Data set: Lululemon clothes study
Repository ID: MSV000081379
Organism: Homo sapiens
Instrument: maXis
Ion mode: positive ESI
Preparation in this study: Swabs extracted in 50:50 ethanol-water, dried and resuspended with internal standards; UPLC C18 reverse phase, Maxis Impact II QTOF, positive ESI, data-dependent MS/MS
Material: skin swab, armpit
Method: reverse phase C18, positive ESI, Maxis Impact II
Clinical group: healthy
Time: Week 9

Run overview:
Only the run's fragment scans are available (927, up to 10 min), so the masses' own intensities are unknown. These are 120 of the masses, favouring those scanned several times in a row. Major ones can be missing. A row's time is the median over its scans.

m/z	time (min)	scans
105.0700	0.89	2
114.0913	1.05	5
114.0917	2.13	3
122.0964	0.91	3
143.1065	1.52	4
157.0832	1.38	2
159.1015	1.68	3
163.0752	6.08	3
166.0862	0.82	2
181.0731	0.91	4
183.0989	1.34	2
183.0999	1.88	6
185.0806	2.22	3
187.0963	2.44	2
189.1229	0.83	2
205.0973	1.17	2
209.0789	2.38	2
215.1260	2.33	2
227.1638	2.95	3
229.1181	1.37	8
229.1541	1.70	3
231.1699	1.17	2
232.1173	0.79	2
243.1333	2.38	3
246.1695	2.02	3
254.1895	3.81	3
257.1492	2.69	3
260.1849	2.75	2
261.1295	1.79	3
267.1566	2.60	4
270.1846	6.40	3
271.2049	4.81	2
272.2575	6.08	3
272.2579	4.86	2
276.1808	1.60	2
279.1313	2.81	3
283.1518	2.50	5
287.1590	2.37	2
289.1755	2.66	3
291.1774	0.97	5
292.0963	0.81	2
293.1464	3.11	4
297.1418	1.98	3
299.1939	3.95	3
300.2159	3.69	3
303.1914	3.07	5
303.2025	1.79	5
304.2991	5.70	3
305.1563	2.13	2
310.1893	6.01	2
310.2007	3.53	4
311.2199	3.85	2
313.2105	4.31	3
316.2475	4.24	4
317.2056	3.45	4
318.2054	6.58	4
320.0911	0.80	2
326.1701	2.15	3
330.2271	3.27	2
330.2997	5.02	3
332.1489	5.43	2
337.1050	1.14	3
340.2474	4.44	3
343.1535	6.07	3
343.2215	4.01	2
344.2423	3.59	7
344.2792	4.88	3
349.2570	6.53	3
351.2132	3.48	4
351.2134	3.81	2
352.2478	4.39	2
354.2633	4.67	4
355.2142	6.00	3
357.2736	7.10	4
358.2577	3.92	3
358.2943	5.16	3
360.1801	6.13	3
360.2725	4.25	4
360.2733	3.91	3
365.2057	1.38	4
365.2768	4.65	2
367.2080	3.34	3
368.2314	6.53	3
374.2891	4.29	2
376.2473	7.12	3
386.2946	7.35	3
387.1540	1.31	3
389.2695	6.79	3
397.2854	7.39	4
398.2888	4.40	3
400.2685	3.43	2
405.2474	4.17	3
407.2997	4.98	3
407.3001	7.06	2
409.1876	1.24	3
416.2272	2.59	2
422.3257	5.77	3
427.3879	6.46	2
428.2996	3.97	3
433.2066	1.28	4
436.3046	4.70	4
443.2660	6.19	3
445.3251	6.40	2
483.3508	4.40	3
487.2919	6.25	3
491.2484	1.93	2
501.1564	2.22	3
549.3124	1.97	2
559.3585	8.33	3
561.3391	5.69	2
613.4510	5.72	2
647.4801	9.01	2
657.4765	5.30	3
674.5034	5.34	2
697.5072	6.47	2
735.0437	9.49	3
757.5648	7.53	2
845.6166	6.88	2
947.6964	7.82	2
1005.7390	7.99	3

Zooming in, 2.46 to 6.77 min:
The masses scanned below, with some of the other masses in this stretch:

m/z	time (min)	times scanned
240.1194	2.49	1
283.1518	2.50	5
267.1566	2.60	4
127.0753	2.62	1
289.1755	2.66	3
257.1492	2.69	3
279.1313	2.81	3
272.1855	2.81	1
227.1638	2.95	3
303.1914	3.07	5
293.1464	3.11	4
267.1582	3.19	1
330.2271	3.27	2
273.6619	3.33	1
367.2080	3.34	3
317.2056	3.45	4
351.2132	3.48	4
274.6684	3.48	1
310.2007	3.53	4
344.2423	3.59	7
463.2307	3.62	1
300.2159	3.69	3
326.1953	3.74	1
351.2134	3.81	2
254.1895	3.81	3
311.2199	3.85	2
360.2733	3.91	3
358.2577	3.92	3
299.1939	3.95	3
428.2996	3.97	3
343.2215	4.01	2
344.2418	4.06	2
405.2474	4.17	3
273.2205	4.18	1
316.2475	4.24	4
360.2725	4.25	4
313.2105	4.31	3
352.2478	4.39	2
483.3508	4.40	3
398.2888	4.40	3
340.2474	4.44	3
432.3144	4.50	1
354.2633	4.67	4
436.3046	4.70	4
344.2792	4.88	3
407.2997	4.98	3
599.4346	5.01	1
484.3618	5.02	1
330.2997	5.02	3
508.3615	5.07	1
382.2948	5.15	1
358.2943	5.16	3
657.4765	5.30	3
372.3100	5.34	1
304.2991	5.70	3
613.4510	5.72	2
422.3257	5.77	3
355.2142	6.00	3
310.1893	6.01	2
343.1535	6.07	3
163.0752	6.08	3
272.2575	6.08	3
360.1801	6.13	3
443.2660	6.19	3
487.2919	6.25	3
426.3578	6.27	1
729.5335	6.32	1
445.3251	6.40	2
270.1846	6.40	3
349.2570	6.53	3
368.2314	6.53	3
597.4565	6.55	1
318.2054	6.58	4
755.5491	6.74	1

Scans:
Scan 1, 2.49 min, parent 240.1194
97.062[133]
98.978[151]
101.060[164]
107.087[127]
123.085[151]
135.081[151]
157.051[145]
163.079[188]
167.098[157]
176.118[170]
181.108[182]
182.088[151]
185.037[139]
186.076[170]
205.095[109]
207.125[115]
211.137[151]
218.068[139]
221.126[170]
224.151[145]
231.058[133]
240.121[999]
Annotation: Best ion formula, uncertain: C10H19NNaO4+. Another ion of the same compound would help confirm this.

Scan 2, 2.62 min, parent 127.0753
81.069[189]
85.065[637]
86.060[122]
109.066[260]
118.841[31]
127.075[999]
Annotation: Ion C7H11O2+, likely [M+H]+ of C7H10O2; structure open.
Assigned peaks: m/z 81.069 C6H9+ (loss of CH2O2); m/z 85.065 C5H9O+ (loss of C2H2O); m/z 109.066 C7H9O+ (loss of H2O); m/z 127.075 C7H11O2+ precursor
Possible structures for C7H10O2 [M+H]+ (probability): CC1CC(C)C(=O)C1=O 0.35; 3E-Hepten-2,5-dione, CCC(=O)C=CC(C)=O 0.04; none of these 0.61

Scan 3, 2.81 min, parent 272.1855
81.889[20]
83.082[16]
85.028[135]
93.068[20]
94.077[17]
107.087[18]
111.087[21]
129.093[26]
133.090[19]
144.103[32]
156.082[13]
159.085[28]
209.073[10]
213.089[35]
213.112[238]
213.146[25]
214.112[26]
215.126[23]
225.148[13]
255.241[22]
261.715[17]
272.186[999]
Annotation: CAR 7:1, C14H25NO4, [M+H]+; acylcarnitine by its class-specific fragments. Double-bond position and branching are not determined.
Assigned peaks: m/z 85.028 C4H5O2+; m/z 93.068 C7H9+; m/z 107.087 C8H11+; m/z 144.103 C7H14NO2+; m/z 156.082 C11H10N+; m/z 213.112 C11H17O4+ (loss of C3H9N); m/z 215.126 C11H19O4+ (loss of C3H7N); m/z 225.148 C13H21O3+ (loss of CH5NO); m/z 272.186 C14H26NO4+ precursor

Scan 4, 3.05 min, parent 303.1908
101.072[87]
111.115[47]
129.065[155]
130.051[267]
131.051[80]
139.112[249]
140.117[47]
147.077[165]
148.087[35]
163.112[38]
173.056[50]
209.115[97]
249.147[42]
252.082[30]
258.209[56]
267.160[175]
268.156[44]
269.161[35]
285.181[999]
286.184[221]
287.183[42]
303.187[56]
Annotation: Ion C14H27N2O5+, likely [M+H]+ of C14H26N2O5; structure open. Likely class: Carboxylic acids and derivatives.
Assigned peaks: m/z 101.072 C4H9N2O+; m/z 129.065 C5H9N2O2+; m/z 130.051 C5H8NO3+; m/z 131.051 C9H7O+; m/z 139.112 C9H15O+; m/z 147.077 C5H11N2O3+; m/z 173.056 C6H9N2O4+; m/z 249.147 C10H21N2O5+ (loss of C4H6); m/z 268.156 C14H22NO4+ (loss of H2O + NH3); m/z 285.181 C14H25N2O4+ (loss of H2O)

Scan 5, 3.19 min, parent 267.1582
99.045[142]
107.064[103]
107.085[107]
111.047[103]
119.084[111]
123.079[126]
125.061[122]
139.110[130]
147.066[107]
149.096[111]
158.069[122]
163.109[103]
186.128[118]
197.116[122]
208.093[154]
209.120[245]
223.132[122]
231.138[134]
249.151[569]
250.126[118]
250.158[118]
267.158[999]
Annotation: The ion is C15H23O4+.
Assigned peaks: m/z 99.045 C5H7O2+; m/z 107.085 C8H11+; m/z 119.084 C9H11+; m/z 123.079 C8H11O+; m/z 125.061 C7H9O2+; m/z 147.066 C6H11O4+; m/z 149.096 C10H13O+; m/z 197.116 C11H17O3+ (loss of C4H6O); m/z 209.120 C12H17O3+ (loss of C3H6O); m/z 223.132 C13H19O3+ (loss of C2H4O); m/z 231.138 C15H19O2+ (loss of 2 H2O); m/z 249.151 C15H21O3+ (loss of H2O); m/z 267.158 C15H23O4+ precursor

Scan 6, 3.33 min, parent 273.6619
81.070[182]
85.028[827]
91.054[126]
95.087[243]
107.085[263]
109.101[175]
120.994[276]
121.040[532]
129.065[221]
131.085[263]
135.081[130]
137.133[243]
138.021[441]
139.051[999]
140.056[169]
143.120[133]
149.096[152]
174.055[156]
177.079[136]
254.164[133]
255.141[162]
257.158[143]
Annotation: Unassigned.

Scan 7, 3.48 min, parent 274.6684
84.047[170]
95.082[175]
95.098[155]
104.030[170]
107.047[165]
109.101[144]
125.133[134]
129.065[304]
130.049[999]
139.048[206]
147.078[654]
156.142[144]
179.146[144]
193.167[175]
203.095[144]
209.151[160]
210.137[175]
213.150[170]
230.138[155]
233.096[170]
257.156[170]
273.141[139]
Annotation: No confident match or formula.

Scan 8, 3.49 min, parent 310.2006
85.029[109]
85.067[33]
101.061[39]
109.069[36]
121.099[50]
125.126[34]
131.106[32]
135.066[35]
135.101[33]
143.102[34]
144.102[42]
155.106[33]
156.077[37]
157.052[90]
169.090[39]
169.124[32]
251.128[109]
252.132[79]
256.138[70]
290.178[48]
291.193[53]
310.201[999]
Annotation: CAR 10:3, C17H27NO4, [M+H]+; acylcarnitine by its class-specific fragments.
Assigned peaks: m/z 85.029 C4H5O2+; m/z 101.061 C5H9O2+; m/z 131.106 C7H15O2+; m/z 135.066 C5H11O4+; m/z 135.101 C6H15O3+; m/z 144.102 C7H14NO2+; m/z 155.106 C9H15O2+; m/z 169.124 C10H17O2+; m/z 251.128 C14H19O4+ (loss of C3H9N); m/z 310.201 C17H28NO4+ precursor

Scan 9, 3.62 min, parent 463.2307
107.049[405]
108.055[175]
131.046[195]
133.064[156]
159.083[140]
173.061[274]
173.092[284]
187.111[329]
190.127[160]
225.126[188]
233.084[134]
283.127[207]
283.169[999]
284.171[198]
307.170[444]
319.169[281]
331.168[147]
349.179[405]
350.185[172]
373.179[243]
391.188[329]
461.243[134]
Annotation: Ion C25H35O8+, likely [M+H]+ of C25H34O8; structure open.
Assigned peaks: m/z 107.049 C7H7O+; m/z 133.064 C9H9O+; m/z 173.061 C11H9O2+; m/z 187.111 C13H15O+; m/z 225.126 C16H17O+; m/z 283.169 C19H23O2+; m/z 319.169 C22H23O2+; m/z 331.168 C23H23O2+; m/z 349.179 C23H25O3+; m/z 373.179 C25H25O3+; m/z 391.188 C25H27O4+
Possible structures for C25H34O8 [M+H]+ (probability): OCC1OC(OC(CCCCc2ccc(O)cc2)CCc2ccc(O)cc2)C(O)C(O)C1O 0.10; none of these 0.90

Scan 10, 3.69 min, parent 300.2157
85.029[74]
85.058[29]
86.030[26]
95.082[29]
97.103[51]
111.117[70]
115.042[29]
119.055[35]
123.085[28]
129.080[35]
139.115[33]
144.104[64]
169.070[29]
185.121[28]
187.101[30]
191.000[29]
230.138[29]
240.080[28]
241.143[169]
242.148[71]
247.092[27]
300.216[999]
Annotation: Level 3: CAR 9:1 | C16H29NO4 | [M+H]+.
Assigned peaks: m/z 85.029 C4H5O2+; m/z 97.103 C7H13+; m/z 111.117 C8H15+; m/z 144.104 C7H14NO2+; m/z 230.138 C11H20NO4+ (loss of C5H10); m/z 241.143 C13H21O4+ (loss of C3H9N); m/z 300.216 C16H30NO4+ precursor

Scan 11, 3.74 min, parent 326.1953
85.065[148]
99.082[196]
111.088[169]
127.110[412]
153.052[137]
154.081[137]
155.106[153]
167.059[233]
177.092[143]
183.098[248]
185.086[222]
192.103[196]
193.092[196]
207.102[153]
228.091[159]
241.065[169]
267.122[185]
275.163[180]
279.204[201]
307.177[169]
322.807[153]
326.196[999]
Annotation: Best ion formula, uncertain: C17H28NO5+. This spectrum alone may not be enough to confirm it.

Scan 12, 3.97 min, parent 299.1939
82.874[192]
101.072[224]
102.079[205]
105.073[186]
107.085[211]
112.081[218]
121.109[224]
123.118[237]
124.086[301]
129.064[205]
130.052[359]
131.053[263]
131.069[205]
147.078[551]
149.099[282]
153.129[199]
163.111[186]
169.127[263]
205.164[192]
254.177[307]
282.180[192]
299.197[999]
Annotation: The ion is C15H27N2O4+. This scan alone may not settle the call.

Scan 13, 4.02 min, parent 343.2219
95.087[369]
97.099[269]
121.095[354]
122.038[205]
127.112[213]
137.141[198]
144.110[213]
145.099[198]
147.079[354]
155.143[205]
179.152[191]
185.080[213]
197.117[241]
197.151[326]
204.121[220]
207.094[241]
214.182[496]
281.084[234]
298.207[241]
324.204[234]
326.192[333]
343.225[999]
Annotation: Best ion formula, uncertain: C17H31N2O5+. This scan alone may not settle the call.
Assigned peaks: m/z 95.087 C7H11+; m/z 127.112 C8H15O+; m/z 145.099 C6H13N2O2+; m/z 147.079 C10H11O+; m/z 155.143 C10H19O+; m/z 185.080 C9H13O4+; m/z 197.117 C11H17O3+; m/z 204.121 C9H18NO4+; m/z 214.182 C12H24NO2+; m/z 343.225 C17H31N2O5+ precursor

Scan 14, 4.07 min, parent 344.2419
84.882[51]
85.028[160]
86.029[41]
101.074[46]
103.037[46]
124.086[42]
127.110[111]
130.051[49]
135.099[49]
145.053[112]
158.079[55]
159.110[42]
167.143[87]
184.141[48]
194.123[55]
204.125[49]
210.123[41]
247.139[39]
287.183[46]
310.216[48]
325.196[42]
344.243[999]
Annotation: Best ion formula, uncertain: C18H34NO5+.

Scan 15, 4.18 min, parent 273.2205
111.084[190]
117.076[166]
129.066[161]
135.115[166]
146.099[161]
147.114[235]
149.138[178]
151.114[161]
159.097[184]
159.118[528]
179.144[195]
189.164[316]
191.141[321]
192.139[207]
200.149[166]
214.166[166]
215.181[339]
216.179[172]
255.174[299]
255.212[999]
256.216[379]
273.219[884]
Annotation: The ion is C19H29O+.
Assigned peaks: m/z 135.115 C10H15+; m/z 159.118 C12H15+; m/z 179.144 C12H19O+ (loss of C7H10); m/z 189.164 C14H21+ (loss of C5H8O); m/z 191.141 C13H19O+ (loss of C6H10); m/z 215.181 C16H23+ (loss of C3H6O); m/z 255.212 C19H27+ (loss of H2O); m/z 273.219 C19H29O+ precursor

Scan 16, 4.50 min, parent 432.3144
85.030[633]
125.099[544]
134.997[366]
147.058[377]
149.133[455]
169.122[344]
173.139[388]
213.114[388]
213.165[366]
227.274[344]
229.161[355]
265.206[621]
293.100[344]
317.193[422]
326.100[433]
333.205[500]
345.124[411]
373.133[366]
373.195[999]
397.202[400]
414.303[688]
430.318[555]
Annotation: Best ion formula, uncertain: C26H42NO4+. This scan alone may not settle the call.

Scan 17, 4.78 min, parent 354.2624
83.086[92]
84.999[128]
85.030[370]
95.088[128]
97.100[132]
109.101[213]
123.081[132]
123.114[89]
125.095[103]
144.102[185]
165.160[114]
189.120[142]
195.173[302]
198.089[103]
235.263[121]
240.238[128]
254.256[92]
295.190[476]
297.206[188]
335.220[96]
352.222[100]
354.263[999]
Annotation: acylcarnitine; CAR 13:2; C20H35NO4; [M+H]+.
Assigned peaks: m/z 83.086 C6H11+; m/z 85.030 C4H5O2+; m/z 97.100 C7H13+; m/z 109.101 C8H13+; m/z 123.081 C8H11O+; m/z 125.095 C8H13O+; m/z 144.102 C7H14NO2+; m/z 195.173 C13H23O+; m/z 295.190 C17H27O4+ (loss of C3H9N); m/z 297.206 C17H29O4+ (loss of C3H7N); m/z 354.263 C20H36NO4+ precursor

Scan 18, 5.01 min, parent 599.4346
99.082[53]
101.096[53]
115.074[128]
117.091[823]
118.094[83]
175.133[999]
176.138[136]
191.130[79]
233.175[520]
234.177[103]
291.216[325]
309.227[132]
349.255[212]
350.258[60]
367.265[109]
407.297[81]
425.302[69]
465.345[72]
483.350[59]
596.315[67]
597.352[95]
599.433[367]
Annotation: [M+H]+ of C30H62O11: PPG (10), CC(O)COC(C)COC(C)COC(C)COC(C)COC(C)COC(C)COC(C)COC(C)COC(C)CO, or an isomer much like it. Likely class: Organooxygen compounds.
Assigned peaks: m/z 99.082 C6H11O+; m/z 101.096 C6H13O+; m/z 115.074 C6H11O2+; m/z 117.091 C6H13O2+; m/z 175.133 C9H19O3+; m/z 191.130 C9H19O4+; m/z 233.175 C12H25O4+; m/z 291.216 C15H31O5+; m/z 309.227 C15H33O6+; m/z 349.255 C18H37O6+; m/z 367.265 C18H39O7+; m/z 407.297 C21H43O7+; m/z 465.345 C24H49O8+; m/z 483.350 C24H51O9+; m/z 599.433 C30H63O11+ precursor
Possible structures for C30H62O11 [M+H]+ (probability): PPG (10), CC(O)COC(C)COC(C)COC(C)COC(C)COC(C)COC(C)COC(C)COC(C)COC(C)CO 0.43; CC(O)COC(C)COC(C)COC(C)COC(C)COCC(C)OCC(C)OCC(C)OCC(C)OCC(C)O 0.13; none of these 0.44

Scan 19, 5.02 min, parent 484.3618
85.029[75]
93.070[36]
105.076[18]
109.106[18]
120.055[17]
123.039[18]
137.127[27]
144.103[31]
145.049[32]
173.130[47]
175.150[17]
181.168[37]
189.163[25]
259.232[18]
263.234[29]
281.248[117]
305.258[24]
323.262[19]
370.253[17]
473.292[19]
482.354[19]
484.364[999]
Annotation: Lipid: CAR 20:2;O2 (C27H49NO6, [M+H]+).
Assigned peaks: m/z 85.029 C4H5O2+; m/z 93.070 C7H9+; m/z 144.103 C7H14NO2+; m/z 145.049 C6H9O4+; m/z 175.150 C13H19+; m/z 189.163 C14H21+; m/z 281.248 C18H33O2+; m/z 484.364 C27H50NO6+ precursor

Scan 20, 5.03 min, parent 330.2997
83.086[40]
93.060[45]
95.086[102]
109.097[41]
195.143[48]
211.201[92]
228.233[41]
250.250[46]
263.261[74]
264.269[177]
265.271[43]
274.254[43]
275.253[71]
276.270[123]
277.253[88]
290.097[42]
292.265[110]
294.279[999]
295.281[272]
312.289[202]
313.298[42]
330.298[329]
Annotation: Ion C19H40NO3+, likely [M+H]+ of C19H39NO3; structure open.
Assigned peaks: m/z 95.086 C7H11+; m/z 228.233 C14H30NO+; m/z 264.269 C18H34N+; m/z 276.270 C19H34N+ (loss of 3 H2O); m/z 277.253 C19H33O+ (loss of 2 H2O + NH3); m/z 294.279 C19H36NO+ (loss of 2 H2O); m/z 312.289 C19H38NO2+ (loss of H2O); m/z 330.298 C19H40NO3+ precursor

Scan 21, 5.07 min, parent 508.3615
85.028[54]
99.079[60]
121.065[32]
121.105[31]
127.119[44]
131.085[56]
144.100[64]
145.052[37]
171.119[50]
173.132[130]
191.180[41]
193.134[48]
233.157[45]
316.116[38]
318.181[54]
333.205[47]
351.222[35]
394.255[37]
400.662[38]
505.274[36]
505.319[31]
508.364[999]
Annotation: [M+H]+ of CAR 22:4;O2, C29H49NO6 (rule-based lipid annotation).
Assigned peaks: m/z 85.028 C4H5O2+; m/z 99.079 C6H11O+; m/z 121.065 C8H9O+; m/z 131.085 C10H11+; m/z 144.100 C7H14NO2+; m/z 171.119 C13H15+; m/z 173.132 C13H17+; m/z 191.180 C14H23+; m/z 333.205 C20H29O4+; m/z 394.255 C22H36NO5+; m/z 508.364 C29H50NO6+ precursor

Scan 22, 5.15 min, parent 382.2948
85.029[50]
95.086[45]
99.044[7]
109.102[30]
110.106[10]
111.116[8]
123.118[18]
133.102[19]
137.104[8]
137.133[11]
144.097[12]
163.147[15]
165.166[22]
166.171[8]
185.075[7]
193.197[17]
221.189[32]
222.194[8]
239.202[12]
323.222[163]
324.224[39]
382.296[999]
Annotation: The ion is C22H40NO4+.
Assigned peaks: m/z 85.029 C4H5O2+; m/z 95.086 C7H11+; m/z 99.044 C5H7O2+; m/z 109.102 C8H13+; m/z 111.116 C8H15+; m/z 123.118 C9H15+; m/z 133.102 C10H13+; m/z 137.133 C10H17+; m/z 163.147 C12H19+; m/z 193.197 C14H25+; m/z 221.189 C15H25O+; m/z 239.202 C15H27O2+; m/z 323.222 C19H31O4+ (loss of C3H9N); m/z 382.296 C22H40NO4+ precursor

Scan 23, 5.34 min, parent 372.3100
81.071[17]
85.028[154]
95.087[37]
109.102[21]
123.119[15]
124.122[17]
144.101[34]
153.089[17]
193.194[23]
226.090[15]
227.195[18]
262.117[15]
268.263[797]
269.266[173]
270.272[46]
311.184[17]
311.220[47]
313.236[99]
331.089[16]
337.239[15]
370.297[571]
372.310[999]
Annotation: The ion is C21H42NO4+. Likely class: Fatty Acyls.
Assigned peaks: m/z 85.028 C4H5O2+; m/z 95.087 C7H11+; m/z 144.101 C7H14NO2+; m/z 268.263 C17H34NO+; m/z 313.236 C18H33O4+ (loss of C3H9N); m/z 372.310 C21H42NO4+ precursor

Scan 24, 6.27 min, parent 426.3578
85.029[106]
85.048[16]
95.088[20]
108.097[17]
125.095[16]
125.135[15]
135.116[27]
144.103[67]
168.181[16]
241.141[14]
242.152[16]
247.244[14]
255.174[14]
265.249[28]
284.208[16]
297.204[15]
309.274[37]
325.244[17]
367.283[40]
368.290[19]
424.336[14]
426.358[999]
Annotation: Fragments are those of a acylcarnitine. Mass fits CAR 18:1, C25H47NO4, as [M+H]+.
Assigned peaks: m/z 85.029 C4H5O2+; m/z 125.095 C8H13O+; m/z 135.116 C10H15+; m/z 144.103 C7H14NO2+; m/z 241.141 C13H21O4+; m/z 247.244 C18H31+; m/z 297.204 C17H29O4+; m/z 367.283 C22H39O4+ (loss of C3H9N); m/z 426.358 C25H48NO4+ precursor

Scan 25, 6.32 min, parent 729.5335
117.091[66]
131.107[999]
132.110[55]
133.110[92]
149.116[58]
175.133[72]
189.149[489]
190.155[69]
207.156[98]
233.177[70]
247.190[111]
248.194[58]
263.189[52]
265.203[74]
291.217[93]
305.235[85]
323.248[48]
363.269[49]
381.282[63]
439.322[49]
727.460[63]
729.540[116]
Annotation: Ion C37H77O13+, likely [M+H]+ of C37H76O13; structure open. Likely class: Organooxygen compounds.
Assigned peaks: m/z 117.091 C6H13O2+; m/z 131.107 C7H15O2+; m/z 149.116 C7H17O3+; m/z 175.133 C9H19O3+; m/z 189.149 C10H21O3+; m/z 233.177 C12H25O4+; m/z 247.190 C13H27O4+; m/z 265.203 C13H29O5+; m/z 291.217 C15H31O5+; m/z 305.235 C16H33O5+; m/z 363.269 C26H35O+; m/z 439.322 C22H47O8+; m/z 729.540 C37H77O13+ precursor
Possible structures for C37H76O13 [M+H]+ (probability): COC(C)COC(C)COC(C)COC(C)COC(C)COC(C)COC(C)COC(C)COC(C)COC(C)COC(C)COC(C)CO 0.18; COC(C)COC(C)COC(C)COC(C)COC(C)COC(C)COC(C)COC(C)COC(C)COC(C)COC(C)COOC(C)C 0.06; COCC(C)OCC(C)OCC(C)OCC(C)OCC(C)OCC(C)OCC(C)OCC(C)OCC(C)OCC(C)OCC(C)OCC(C)O (in silico) 0.03; none of these 0.73

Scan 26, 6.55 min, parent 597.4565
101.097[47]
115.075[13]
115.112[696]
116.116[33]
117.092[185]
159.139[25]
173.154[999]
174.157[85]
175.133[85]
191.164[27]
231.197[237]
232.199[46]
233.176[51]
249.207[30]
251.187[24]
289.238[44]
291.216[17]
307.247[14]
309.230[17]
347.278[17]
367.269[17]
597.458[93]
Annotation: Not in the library, but it fragments like PPG (9) (CC(O)COC(C)COC(C)COC(C)COC(C)COC(C)COC(C)COC(C)COC(C)CO) offset by +56.0626 = +C4H8. Ion C31H65O10+, neutral C31H64O10. Treat the relationship as a lead only.
Assigned peaks: m/z 101.097 C6H13O+; m/z 115.075 C6H11O2+; m/z 115.112 C7H15O+; m/z 117.092 C6H13O2+; m/z 173.154 C10H21O2+; m/z 175.133 C9H19O3+; m/z 231.197 C13H27O3+; m/z 233.176 C12H25O4+; m/z 289.238 C16H33O4+; m/z 597.458 C31H65O10+ precursor

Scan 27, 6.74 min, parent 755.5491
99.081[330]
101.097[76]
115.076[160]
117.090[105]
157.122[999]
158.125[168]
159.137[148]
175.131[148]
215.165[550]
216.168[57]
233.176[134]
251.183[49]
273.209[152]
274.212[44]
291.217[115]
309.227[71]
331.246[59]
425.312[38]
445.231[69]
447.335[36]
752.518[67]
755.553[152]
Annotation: Formula candidates: C46H75O8+, score 0.16.

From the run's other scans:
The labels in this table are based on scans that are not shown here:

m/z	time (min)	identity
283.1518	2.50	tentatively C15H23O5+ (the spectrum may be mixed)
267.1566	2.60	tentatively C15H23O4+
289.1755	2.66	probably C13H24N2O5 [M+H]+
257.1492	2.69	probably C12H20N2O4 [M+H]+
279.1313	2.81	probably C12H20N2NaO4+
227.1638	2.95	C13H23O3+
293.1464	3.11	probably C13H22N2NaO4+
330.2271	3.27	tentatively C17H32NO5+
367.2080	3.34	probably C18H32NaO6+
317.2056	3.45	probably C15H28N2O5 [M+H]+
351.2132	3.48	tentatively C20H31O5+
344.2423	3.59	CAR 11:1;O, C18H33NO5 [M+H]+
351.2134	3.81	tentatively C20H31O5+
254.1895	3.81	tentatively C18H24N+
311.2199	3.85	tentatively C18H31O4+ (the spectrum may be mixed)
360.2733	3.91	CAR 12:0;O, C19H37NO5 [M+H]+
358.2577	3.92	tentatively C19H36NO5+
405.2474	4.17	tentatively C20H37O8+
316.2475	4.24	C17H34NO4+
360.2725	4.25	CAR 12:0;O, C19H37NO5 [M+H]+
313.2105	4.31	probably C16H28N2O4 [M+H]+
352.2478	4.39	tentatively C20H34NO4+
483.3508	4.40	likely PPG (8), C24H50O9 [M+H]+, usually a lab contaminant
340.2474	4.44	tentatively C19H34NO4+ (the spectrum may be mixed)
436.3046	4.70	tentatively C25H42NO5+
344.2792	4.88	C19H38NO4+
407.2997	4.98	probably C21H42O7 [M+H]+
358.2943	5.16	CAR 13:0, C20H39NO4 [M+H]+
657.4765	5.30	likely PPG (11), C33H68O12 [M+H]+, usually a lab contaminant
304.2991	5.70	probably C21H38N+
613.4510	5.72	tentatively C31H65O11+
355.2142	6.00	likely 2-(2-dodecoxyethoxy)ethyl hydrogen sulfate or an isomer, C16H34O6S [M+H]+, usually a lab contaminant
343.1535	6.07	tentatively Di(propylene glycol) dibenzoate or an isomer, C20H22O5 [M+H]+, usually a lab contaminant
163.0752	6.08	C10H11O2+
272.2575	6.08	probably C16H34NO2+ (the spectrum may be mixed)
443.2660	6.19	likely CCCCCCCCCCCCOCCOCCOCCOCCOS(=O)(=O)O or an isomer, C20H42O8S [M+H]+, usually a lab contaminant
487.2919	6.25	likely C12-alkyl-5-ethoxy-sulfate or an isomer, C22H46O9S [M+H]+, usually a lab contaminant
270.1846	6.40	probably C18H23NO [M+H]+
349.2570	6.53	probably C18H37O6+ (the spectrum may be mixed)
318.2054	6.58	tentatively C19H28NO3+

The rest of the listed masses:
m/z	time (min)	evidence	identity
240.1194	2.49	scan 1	tentatively C10H19NNaO4+
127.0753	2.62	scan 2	probably C7H10O2 [M+H]+
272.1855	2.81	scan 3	CAR 7:1, C14H25NO4 [M+H]+
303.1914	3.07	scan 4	probably C14H26N2O5 [M+H]+
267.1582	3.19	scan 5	C15H23O4+
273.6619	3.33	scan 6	unknown
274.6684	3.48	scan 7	unknown
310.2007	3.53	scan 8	CAR 10:3, C17H27NO4 [M+H]+
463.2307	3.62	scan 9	probably C25H34O8 [M+H]+
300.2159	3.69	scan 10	CAR 9:1, C16H29NO4 [M+H]+
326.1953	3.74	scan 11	tentatively C17H28NO5+
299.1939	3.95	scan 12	probably C15H27N2O4+
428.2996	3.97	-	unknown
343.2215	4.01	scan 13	tentatively C17H31N2O5+
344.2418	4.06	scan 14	tentatively C18H34NO5+
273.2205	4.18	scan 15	C19H29O+
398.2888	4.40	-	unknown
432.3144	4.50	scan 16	tentatively C26H42NO4+
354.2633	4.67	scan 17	CAR 13:2, C20H35NO4 [M+H]+
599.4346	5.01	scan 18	PPG (10) or an isomer, C30H62O11 [M+H]+, usually a lab contaminant
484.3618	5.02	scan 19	CAR 20:2;O2, C27H49NO6 [M+H]+
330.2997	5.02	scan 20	probably C19H39NO3 [M+H]+
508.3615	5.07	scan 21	CAR 22:4;O2, C29H49NO6 [M+H]+
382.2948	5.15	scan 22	C22H40NO4+
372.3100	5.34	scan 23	C21H42NO4+
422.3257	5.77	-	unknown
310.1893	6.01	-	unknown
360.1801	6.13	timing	probably [M+NH4]+ of the molecule that gives 343.1535 (tentatively Di(propylene glycol) dibenzoate or an isomer), usually a lab contaminant
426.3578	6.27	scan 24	CAR 18:1, C25H47NO4 [M+H]+
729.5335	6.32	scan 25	probably C37H76O13 [M+H]+
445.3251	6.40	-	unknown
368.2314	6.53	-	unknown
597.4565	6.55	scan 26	C31H65O10+
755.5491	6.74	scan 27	unknown

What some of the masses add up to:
- At 6.07 min, 2 masses probably come from one molecule, tentatively Di(propylene glycol) dibenzoate or an isomer (C20H22O5), usually a lab contaminant: 343.1535 [M+H]+ and 360.1801 [M+NH4]+.